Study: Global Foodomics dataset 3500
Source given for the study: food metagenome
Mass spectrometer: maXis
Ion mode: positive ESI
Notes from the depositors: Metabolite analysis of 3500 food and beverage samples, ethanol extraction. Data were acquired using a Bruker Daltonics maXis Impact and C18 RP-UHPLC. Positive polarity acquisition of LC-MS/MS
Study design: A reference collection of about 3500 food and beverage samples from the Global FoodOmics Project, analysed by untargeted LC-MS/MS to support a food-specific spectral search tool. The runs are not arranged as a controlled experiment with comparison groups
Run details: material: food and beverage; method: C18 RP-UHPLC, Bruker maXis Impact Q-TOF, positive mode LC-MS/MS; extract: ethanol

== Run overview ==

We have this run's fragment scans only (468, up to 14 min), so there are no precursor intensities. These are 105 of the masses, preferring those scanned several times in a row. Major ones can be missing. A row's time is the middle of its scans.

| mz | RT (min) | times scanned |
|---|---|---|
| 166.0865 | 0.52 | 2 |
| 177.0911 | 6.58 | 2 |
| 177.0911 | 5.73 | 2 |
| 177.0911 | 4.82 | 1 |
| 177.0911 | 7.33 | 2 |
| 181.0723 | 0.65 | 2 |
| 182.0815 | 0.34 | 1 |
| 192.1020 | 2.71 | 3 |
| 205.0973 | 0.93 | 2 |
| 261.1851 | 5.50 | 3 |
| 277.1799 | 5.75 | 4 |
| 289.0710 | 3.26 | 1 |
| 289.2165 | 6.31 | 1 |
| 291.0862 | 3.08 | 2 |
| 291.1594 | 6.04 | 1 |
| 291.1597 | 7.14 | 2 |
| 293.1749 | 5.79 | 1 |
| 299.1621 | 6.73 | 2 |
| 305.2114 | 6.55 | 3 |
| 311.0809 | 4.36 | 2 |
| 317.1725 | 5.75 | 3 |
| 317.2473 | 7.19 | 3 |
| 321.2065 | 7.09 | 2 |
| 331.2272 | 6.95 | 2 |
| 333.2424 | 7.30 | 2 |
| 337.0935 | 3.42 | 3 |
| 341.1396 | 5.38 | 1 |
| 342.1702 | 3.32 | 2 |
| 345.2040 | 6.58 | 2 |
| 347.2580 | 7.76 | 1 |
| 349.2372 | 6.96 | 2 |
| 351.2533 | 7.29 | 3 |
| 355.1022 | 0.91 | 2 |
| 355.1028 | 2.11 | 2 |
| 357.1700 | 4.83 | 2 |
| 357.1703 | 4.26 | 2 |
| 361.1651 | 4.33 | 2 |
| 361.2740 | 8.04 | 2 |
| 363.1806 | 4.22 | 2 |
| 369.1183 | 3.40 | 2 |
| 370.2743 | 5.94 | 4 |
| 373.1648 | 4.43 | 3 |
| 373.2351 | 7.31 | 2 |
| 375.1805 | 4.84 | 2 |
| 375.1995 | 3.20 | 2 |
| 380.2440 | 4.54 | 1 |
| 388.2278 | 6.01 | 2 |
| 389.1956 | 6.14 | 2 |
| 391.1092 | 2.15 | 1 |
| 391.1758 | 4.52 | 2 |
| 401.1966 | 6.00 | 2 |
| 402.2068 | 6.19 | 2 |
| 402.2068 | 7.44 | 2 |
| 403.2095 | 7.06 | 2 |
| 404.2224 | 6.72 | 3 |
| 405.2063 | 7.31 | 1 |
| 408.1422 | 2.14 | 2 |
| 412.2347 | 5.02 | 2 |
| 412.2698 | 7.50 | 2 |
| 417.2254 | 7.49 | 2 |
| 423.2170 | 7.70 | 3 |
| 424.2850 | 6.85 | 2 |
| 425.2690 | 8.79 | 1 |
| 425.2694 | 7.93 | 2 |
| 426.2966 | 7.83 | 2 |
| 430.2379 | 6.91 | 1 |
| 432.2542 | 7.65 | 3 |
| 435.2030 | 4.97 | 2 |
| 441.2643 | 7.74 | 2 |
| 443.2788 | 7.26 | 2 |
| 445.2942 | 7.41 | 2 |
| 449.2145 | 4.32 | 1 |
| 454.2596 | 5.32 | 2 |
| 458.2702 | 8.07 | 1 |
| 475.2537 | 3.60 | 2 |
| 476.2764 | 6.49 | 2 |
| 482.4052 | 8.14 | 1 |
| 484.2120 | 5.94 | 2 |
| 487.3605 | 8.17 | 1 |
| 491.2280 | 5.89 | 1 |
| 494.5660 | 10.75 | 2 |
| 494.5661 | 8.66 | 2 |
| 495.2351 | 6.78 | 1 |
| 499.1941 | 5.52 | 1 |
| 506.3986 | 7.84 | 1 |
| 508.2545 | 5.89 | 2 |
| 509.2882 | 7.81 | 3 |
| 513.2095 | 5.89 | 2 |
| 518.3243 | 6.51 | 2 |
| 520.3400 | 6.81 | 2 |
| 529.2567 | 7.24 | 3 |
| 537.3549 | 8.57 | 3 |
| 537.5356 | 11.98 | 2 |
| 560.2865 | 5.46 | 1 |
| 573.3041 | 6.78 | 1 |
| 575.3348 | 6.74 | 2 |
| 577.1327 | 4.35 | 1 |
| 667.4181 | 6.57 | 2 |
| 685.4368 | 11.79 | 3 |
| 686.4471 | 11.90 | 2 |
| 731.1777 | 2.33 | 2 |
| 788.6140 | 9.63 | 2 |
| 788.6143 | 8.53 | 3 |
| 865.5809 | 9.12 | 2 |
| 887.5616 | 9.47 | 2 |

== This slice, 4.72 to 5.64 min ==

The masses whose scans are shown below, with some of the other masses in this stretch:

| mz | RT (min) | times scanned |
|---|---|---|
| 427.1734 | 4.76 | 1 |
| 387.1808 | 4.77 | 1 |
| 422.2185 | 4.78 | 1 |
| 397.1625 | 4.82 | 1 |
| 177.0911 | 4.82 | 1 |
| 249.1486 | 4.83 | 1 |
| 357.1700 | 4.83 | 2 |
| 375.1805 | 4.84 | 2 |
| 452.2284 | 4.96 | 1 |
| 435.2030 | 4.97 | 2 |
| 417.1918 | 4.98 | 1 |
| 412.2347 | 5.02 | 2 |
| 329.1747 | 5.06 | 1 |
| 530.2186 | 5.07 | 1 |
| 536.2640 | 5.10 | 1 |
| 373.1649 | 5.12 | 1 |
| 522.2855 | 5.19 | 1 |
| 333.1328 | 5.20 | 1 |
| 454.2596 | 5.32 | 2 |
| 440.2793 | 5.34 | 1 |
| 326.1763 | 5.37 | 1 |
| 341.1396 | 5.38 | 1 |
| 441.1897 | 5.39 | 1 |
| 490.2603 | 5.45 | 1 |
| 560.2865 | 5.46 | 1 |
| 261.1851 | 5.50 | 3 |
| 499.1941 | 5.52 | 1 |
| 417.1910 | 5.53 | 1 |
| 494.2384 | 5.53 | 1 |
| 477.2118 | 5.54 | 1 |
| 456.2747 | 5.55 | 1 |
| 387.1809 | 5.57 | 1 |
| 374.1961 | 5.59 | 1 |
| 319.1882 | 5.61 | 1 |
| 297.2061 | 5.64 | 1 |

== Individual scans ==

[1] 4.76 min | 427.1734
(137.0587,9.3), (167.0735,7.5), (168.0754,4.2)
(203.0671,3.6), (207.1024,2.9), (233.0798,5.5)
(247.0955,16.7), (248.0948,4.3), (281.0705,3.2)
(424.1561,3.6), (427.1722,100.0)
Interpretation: Assigned ions: 247.0955 C12H16NaO4+, 233.0798 C11H14NaO4+, 207.1024 C12H15O3+. C22H28NaO7+; most likely C22H28O7 as [M+Na]+. No structure assigned.

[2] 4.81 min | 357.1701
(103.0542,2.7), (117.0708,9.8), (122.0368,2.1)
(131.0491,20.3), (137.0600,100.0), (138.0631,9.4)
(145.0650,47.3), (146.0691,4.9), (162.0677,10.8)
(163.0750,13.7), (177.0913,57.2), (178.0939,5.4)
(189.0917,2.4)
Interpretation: Peaks explained: 177.0913 C11H13O2+, 163.0750 C10H11O2+, 145.0650 C10H9O+, 131.0491 C9H7O+, 117.0708 C9H9+. Likely Hexahydrocurcumin, COc1cc(CCC(=O)CC(O)CCc2ccc(O)c(OC)c2)ccc1O (C21H26O6, [M+H-H2O]+). (p = 0.72). Likely class: Diarylheptanoids.
Ranked candidates: Hexahydrocurcumin, COc1cc(CCC(=O)CC(O)CCc2ccc(O)c(OC)c2)ccc1O as [M+H-H2O]+, p=0.72; Gingerenone A, COc1cc(CCC=CC(=O)CCc2ccc(O)c(OC)c2)ccc1O as [M+H]+, p=0.04; other, p=0.24

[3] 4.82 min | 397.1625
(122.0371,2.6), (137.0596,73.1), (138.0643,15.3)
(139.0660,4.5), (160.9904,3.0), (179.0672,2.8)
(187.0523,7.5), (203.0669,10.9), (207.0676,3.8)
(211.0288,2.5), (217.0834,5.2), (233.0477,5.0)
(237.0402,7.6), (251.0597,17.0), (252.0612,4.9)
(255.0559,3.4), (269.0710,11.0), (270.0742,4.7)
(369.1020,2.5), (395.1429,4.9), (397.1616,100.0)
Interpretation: Assigned product ions: 237.0402 C11H9O6+, 217.0834 C11H14NaO3+. Likely Hexahydrocurcumin, COc1cc(CCC(=O)CC(O)CCc2ccc(O)c(OC)c2)ccc1O (C21H26O6, [M+Na]+). (p = 0.87). Likely class: Diarylheptanoids.
Ranked candidates for C21H26O6 [M+Na]+: Hexahydrocurcumin, COc1cc(CCC(=O)CC(O)CCc2ccc(O)c(OC)c2)ccc1O, p=0.87; other, p=0.13

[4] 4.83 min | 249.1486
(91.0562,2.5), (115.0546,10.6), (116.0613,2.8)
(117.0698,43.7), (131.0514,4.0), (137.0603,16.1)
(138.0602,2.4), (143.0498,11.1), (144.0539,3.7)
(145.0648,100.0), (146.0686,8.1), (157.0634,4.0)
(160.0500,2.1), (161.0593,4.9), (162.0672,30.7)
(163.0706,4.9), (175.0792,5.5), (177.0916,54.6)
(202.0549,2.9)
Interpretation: Peaks explained: 177.0916 C11H13O2+, 145.0648 C10H9O+. Likely Gingerol, CCCC(O)CC(=O)CCc1ccc(O)c(OC)c1 (C15H22O4, [M+H-H2O]+). (p = 0.73). Likely class: Phenols.
Ranked candidates for C15H22O4 [M+H-H2O]+: Gingerol, CCCC(O)CC(=O)CCc1ccc(O)c(OC)c1, p=0.73; other, p=0.27

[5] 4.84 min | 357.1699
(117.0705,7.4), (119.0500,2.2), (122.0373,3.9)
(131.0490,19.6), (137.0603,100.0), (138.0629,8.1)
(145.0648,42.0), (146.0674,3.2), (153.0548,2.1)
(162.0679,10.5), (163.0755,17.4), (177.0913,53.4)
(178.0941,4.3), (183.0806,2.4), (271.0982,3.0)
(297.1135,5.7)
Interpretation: Assigned ions: 177.0913 C11H13O2+, 145.0648 C10H9O+, 131.0490 C9H7O+. Likely Hexahydrocurcumin, COc1cc(CCC(=O)CC(O)CCc2ccc(O)c(OC)c2)ccc1O (C21H26O6, [M+H-H2O]+). (p = 0.72). Likely class: Diarylheptanoids.
Ranked candidates: Hexahydrocurcumin, COc1cc(CCC(=O)CC(O)CCc2ccc(O)c(OC)c2)ccc1O as [M+H-H2O]+, p=0.72; Gingerenone A, COc1cc(CCC=CC(=O)CCc2ccc(O)c(OC)c2)ccc1O as [M+H]+, p=0.04; other, p=0.24

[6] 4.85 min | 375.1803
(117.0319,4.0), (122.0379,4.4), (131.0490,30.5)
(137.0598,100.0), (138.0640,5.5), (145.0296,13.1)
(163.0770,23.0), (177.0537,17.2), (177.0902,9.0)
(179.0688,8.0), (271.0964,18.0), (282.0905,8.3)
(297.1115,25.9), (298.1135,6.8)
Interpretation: Elutes with scan 2, and the two masses fit one molecule, C21H26O6, as [M+H-H2O]+ there and [M+H]+ here. Likely Hexahydrocurcumin, COc1cc(CCC(=O)CC(O)CCc2ccc(O)c(OC)c2)ccc1O (C21H26O6, [M+H]+). (p = 0.83) Likely class: Diarylheptanoids. This ion alone may not settle the call.

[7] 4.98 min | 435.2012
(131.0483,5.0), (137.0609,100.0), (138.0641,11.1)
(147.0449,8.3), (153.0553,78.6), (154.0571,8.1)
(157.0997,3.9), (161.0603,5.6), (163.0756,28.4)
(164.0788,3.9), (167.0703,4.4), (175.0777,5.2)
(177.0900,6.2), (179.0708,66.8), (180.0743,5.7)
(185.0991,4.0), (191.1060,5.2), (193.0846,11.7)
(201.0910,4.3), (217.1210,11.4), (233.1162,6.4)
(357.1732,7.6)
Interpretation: C23H31O8+; most likely C23H30O8 as [M+H]+. No structure assigned. This ion alone may not settle the call. (p = 0.87)

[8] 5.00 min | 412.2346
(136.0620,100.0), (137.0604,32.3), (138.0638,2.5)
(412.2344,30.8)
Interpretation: Tentatively CCCCCC(CC(=O)CCc1ccc(O)c(OC)c1)n1cnc2c(N)ncnc21 (C22H29N5O3, [M+H]+). (p = 0.65). Likely class: Imidazopyrimidines.
Ranked candidates for C22H29N5O3 [M+H]+: CCCCCC(CC(=O)CCc1ccc(O)c(OC)c1)n1cnc2c(N)ncnc21, p=0.65; other, p=0.35

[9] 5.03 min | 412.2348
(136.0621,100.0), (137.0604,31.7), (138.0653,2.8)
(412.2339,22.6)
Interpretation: Tentatively CCCCCC(CC(=O)CCc1ccc(O)c(OC)c1)n1cnc2c(N)ncnc21 (C22H29N5O3, [M+H]+). (p = 0.65). Likely class: Imidazopyrimidines.
Ranked candidates for C22H29N5O3 [M+H]+: CCCCCC(CC(=O)CCc1ccc(O)c(OC)c1)n1cnc2c(N)ncnc21, p=0.65; other, p=0.35

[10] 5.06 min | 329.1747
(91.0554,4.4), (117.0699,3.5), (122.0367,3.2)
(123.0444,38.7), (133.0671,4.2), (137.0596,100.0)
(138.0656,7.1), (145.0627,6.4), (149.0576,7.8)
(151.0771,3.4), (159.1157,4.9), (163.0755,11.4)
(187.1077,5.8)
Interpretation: Fragment formulas: 163.0755 C10H11O2+, 123.0444 C7H7O2+. C20H25O4+; most likely C20H24O4 as [M+H]+. No structure assigned. (p = 0.71)

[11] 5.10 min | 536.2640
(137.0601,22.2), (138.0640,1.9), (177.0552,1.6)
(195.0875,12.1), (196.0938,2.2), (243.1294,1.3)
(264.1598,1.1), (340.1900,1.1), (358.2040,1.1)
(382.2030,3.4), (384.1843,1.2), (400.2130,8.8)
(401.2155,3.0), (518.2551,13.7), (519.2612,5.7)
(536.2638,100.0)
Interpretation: Precursor loses H2O to 518.2551. Formula: undetermined. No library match.

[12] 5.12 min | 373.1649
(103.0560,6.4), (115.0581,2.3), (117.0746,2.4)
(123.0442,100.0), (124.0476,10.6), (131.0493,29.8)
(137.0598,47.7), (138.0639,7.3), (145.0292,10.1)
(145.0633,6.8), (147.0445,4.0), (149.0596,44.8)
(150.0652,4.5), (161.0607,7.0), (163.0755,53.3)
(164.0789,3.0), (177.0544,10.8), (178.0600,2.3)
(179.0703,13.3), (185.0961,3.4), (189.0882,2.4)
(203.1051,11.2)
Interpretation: Fragments: 179.0703 C10H11O3+, 177.0544 C10H9O3+, 163.0755 C10H11O2+, 149.0596 C9H9O2+, 131.0493 C9H7O+, 123.0442 C7H7O2+. C21H25O6+; most likely C21H24O6 as [M+H]+. No structure assigned. (p = 0.82)

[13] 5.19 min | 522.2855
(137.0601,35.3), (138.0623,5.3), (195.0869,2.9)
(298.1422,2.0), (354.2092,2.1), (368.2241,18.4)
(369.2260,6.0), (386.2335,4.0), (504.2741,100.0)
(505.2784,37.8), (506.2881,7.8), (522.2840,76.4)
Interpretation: Best ion formula, uncertain: C26H45NNaO6S+.

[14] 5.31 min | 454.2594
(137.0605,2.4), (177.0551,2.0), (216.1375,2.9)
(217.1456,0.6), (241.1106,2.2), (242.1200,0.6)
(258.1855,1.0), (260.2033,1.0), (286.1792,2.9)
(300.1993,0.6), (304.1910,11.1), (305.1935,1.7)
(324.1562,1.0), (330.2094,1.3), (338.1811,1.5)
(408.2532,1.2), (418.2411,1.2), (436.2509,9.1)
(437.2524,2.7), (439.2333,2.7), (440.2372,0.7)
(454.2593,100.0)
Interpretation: Precursor loses CH2O2 to 408.2532. Assigned product ions: 408.2532 C26H34NO3+, 304.1910 C18H26NO3+, 258.1855 C17H24NO+, 177.0551 C10H9O3+. Best ion formula, uncertain: C27H36NO5+.

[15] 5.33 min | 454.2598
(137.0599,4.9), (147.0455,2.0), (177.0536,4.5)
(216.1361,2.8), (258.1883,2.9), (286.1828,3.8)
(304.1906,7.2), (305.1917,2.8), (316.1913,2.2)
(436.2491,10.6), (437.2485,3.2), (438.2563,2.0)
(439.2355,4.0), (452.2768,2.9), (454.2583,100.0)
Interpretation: Precursor loses H2O to 436.2491. Fragments: 436.2491 C27H34NO4+, 316.1913 C19H26NO3+, 304.1906 C18H26NO3+. Best ion formula, uncertain: C27H36NO5+. (p = 0.73)

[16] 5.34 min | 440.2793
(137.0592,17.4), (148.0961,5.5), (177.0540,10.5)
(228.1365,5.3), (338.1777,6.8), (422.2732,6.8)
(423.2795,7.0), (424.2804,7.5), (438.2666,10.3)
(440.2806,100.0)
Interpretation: Best ion formula, uncertain: C27H38NO4+.

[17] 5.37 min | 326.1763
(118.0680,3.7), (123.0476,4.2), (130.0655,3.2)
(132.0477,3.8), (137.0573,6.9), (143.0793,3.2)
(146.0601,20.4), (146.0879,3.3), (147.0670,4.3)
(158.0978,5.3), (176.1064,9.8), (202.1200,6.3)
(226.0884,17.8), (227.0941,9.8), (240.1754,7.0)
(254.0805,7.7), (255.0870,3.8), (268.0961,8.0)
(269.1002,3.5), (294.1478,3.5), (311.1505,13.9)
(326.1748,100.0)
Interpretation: Precursor loses C3H2O3 to 240.1754. Fragments with one fitting formula: 147.0670 C7H7N4+, 130.0655 C9H8N+. Formula: undetermined. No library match.

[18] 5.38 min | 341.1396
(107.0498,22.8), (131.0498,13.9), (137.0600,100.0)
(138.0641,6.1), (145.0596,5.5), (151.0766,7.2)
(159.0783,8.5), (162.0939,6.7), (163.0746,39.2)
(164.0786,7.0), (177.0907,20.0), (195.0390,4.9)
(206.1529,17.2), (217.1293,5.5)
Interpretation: Fragments with one fitting formula: 107.0498 C7H7O+. Formula: undetermined. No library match.

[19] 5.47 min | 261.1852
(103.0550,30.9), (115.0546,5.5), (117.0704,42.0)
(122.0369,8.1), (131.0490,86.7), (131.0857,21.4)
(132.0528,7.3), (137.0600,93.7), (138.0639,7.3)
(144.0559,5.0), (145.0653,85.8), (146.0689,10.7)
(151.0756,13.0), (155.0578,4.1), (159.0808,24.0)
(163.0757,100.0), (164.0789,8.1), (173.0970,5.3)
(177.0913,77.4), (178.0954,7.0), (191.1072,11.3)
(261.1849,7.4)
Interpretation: Assigned product ions: 177.0913 C11H13O2+, 163.0757 C10H11O2+, 145.0653 C10H9O+, 131.0490 C9H7O+. Tentatively Paradol, CCCCCCCC(=O)CCc1ccc(O)c(OC)c1 (C17H26O3, [M+H-H2O]+). (p = 0.67). Likely class: Phenols.
Ranked candidates for C17H26O3 [M+H-H2O]+: Paradol, CCCCCCCC(=O)CCc1ccc(O)c(OC)c1, p=0.67; other, p=0.33

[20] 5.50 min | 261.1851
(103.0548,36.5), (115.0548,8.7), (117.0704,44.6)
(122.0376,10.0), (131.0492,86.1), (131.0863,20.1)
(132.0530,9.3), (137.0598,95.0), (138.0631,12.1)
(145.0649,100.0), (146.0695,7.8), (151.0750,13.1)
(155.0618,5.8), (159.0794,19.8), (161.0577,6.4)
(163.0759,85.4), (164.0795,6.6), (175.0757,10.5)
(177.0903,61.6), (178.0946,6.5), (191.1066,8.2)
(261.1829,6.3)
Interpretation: Assigned ions: 163.0759 C10H11O2+, 145.0649 C10H9O+, 131.0863 C10H11+, 131.0492 C9H7O+, 117.0704 C9H9+, 103.0548 C8H7+. Tentatively Paradol, CCCCCCCC(=O)CCc1ccc(O)c(OC)c1 (C17H26O3, [M+H-H2O]+). (p = 0.67). Likely class: Phenols.
Ranked candidates for C17H26O3 [M+H-H2O]+: Paradol, CCCCCCCC(=O)CCc1ccc(O)c(OC)c1, p=0.67; other, p=0.33

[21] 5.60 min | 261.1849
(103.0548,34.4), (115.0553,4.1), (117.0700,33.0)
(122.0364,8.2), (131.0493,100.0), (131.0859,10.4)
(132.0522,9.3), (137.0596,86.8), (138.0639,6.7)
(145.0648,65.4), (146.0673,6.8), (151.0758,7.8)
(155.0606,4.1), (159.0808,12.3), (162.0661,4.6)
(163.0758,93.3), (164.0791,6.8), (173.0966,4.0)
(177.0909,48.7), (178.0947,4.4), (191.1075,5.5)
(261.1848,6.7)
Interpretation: Fragment formulas: 177.0909 C11H13O2+, 163.0758 C10H11O2+, 145.0648 C10H9O+, 131.0493 C9H7O+. Tentatively Paradol, CCCCCCCC(=O)CCc1ccc(O)c(OC)c1 (C17H26O3, [M+H-H2O]+). (p = 0.67). Likely class: Phenols.
Ranked candidates for C17H26O3 [M+H-H2O]+: Paradol, CCCCCCCC(=O)CCc1ccc(O)c(OC)c1, p=0.67; other, p=0.33

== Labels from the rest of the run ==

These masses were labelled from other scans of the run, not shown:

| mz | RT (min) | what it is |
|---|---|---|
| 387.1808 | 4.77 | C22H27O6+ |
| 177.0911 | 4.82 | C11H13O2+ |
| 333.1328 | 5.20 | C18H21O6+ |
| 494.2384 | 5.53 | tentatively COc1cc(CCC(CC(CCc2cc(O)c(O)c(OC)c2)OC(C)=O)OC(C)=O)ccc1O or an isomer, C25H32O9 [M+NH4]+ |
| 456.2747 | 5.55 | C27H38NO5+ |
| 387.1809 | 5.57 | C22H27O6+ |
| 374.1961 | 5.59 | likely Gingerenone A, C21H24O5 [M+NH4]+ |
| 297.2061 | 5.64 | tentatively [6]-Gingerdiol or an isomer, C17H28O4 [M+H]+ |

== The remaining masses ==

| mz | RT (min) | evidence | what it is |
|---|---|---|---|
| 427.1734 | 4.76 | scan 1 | probably C22H28O7 [M+Na]+ |
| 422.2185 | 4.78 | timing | probably [M+NH4]+ of the molecule that gives 427.1734 (C22H28O7) |
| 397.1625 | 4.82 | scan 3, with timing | probably [M+Na]+ of the molecule that gives 375.1805 (likely Hexahydrocurcumin) |
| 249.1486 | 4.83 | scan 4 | likely Gingerol, C15H22O4 [M+H-H2O]+ |
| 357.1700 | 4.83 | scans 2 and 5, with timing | probably [M+H-H2O]+ of the molecule that gives 375.1805 (likely Hexahydrocurcumin) |
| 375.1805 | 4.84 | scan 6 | likely Hexahydrocurcumin, C21H26O6 [M+H]+ |
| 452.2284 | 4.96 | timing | probably [M+NH4]+ of the molecule that gives 435.2030 (C23H30O8) |
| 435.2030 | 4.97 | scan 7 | probably C23H30O8 [M+H]+ |
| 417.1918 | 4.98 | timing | probably [M+H-H2O]+ of the molecule that gives 435.2030 (C23H30O8) |
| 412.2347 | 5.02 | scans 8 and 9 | tentatively CCCCCC(CC(=O)CCc1ccc(O)c(OC)c1)n1cnc2c(N)ncnc21, C22H29N5O3 [M+H]+ |
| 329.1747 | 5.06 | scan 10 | probably C20H24O4 [M+H]+ |
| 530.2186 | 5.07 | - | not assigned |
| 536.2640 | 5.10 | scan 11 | not assigned |
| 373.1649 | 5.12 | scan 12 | probably C21H24O6 [M+H]+ |
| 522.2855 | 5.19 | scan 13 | tentatively C26H45NNaO6S+ |
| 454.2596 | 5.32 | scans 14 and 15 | tentatively C27H36NO5+ |
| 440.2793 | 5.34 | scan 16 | tentatively C27H38NO4+ |
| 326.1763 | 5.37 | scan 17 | not assigned |
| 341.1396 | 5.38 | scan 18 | not assigned |
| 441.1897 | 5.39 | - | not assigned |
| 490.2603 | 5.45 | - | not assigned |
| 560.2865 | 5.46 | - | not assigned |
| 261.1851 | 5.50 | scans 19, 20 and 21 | tentatively Paradol, C17H26O3 [M+H-H2O]+ |
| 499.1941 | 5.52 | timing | probably [M+Na]+ of the molecule that gives 494.2384 (C25H32O9) |
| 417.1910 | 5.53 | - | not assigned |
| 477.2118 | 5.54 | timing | probably [M+H]+ of the molecule that gives 494.2384 (C25H32O9) |
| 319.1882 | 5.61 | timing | probably [M+Na]+ of the molecule that gives 297.2061 (tentatively [6]-Gingerdiol or an isomer) |

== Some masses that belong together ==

- At 4.76 min, 2 masses probably come from one molecule, C22H28O7: 427.1734 [M+Na]+ and 422.2185 [M+NH4]+.
- At 4.84 min, 3 masses probably come from one molecule, likely Hexahydrocurcumin (C21H26O6): 375.1805 [M+H]+, 397.1625 [M+Na]+ and 357.1700 [M+H-H2O]+.
- At 4.97 min, 3 masses probably come from one molecule, C23H30O8: 435.2030 [M+H]+, 452.2284 [M+NH4]+ and 417.1918 [M+H-H2O]+.
- At 5.53 min, 3 masses probably come from one molecule, tentatively COc1cc(CCC(CC(CCc2cc(O)c(O)c(OC)c2)OC(C)=O)OC(C)=O)ccc1O or an isomer (C25H32O9): 494.2384 [M+NH4]+, 477.2118 [M+H]+ and 499.1941 [M+Na]+.
- At 5.64 min, 2 masses probably come from one molecule, tentatively [6]-Gingerdiol or an isomer (C17H28O4): 297.2061 [M+H]+ and 319.1882 [M+Na]+.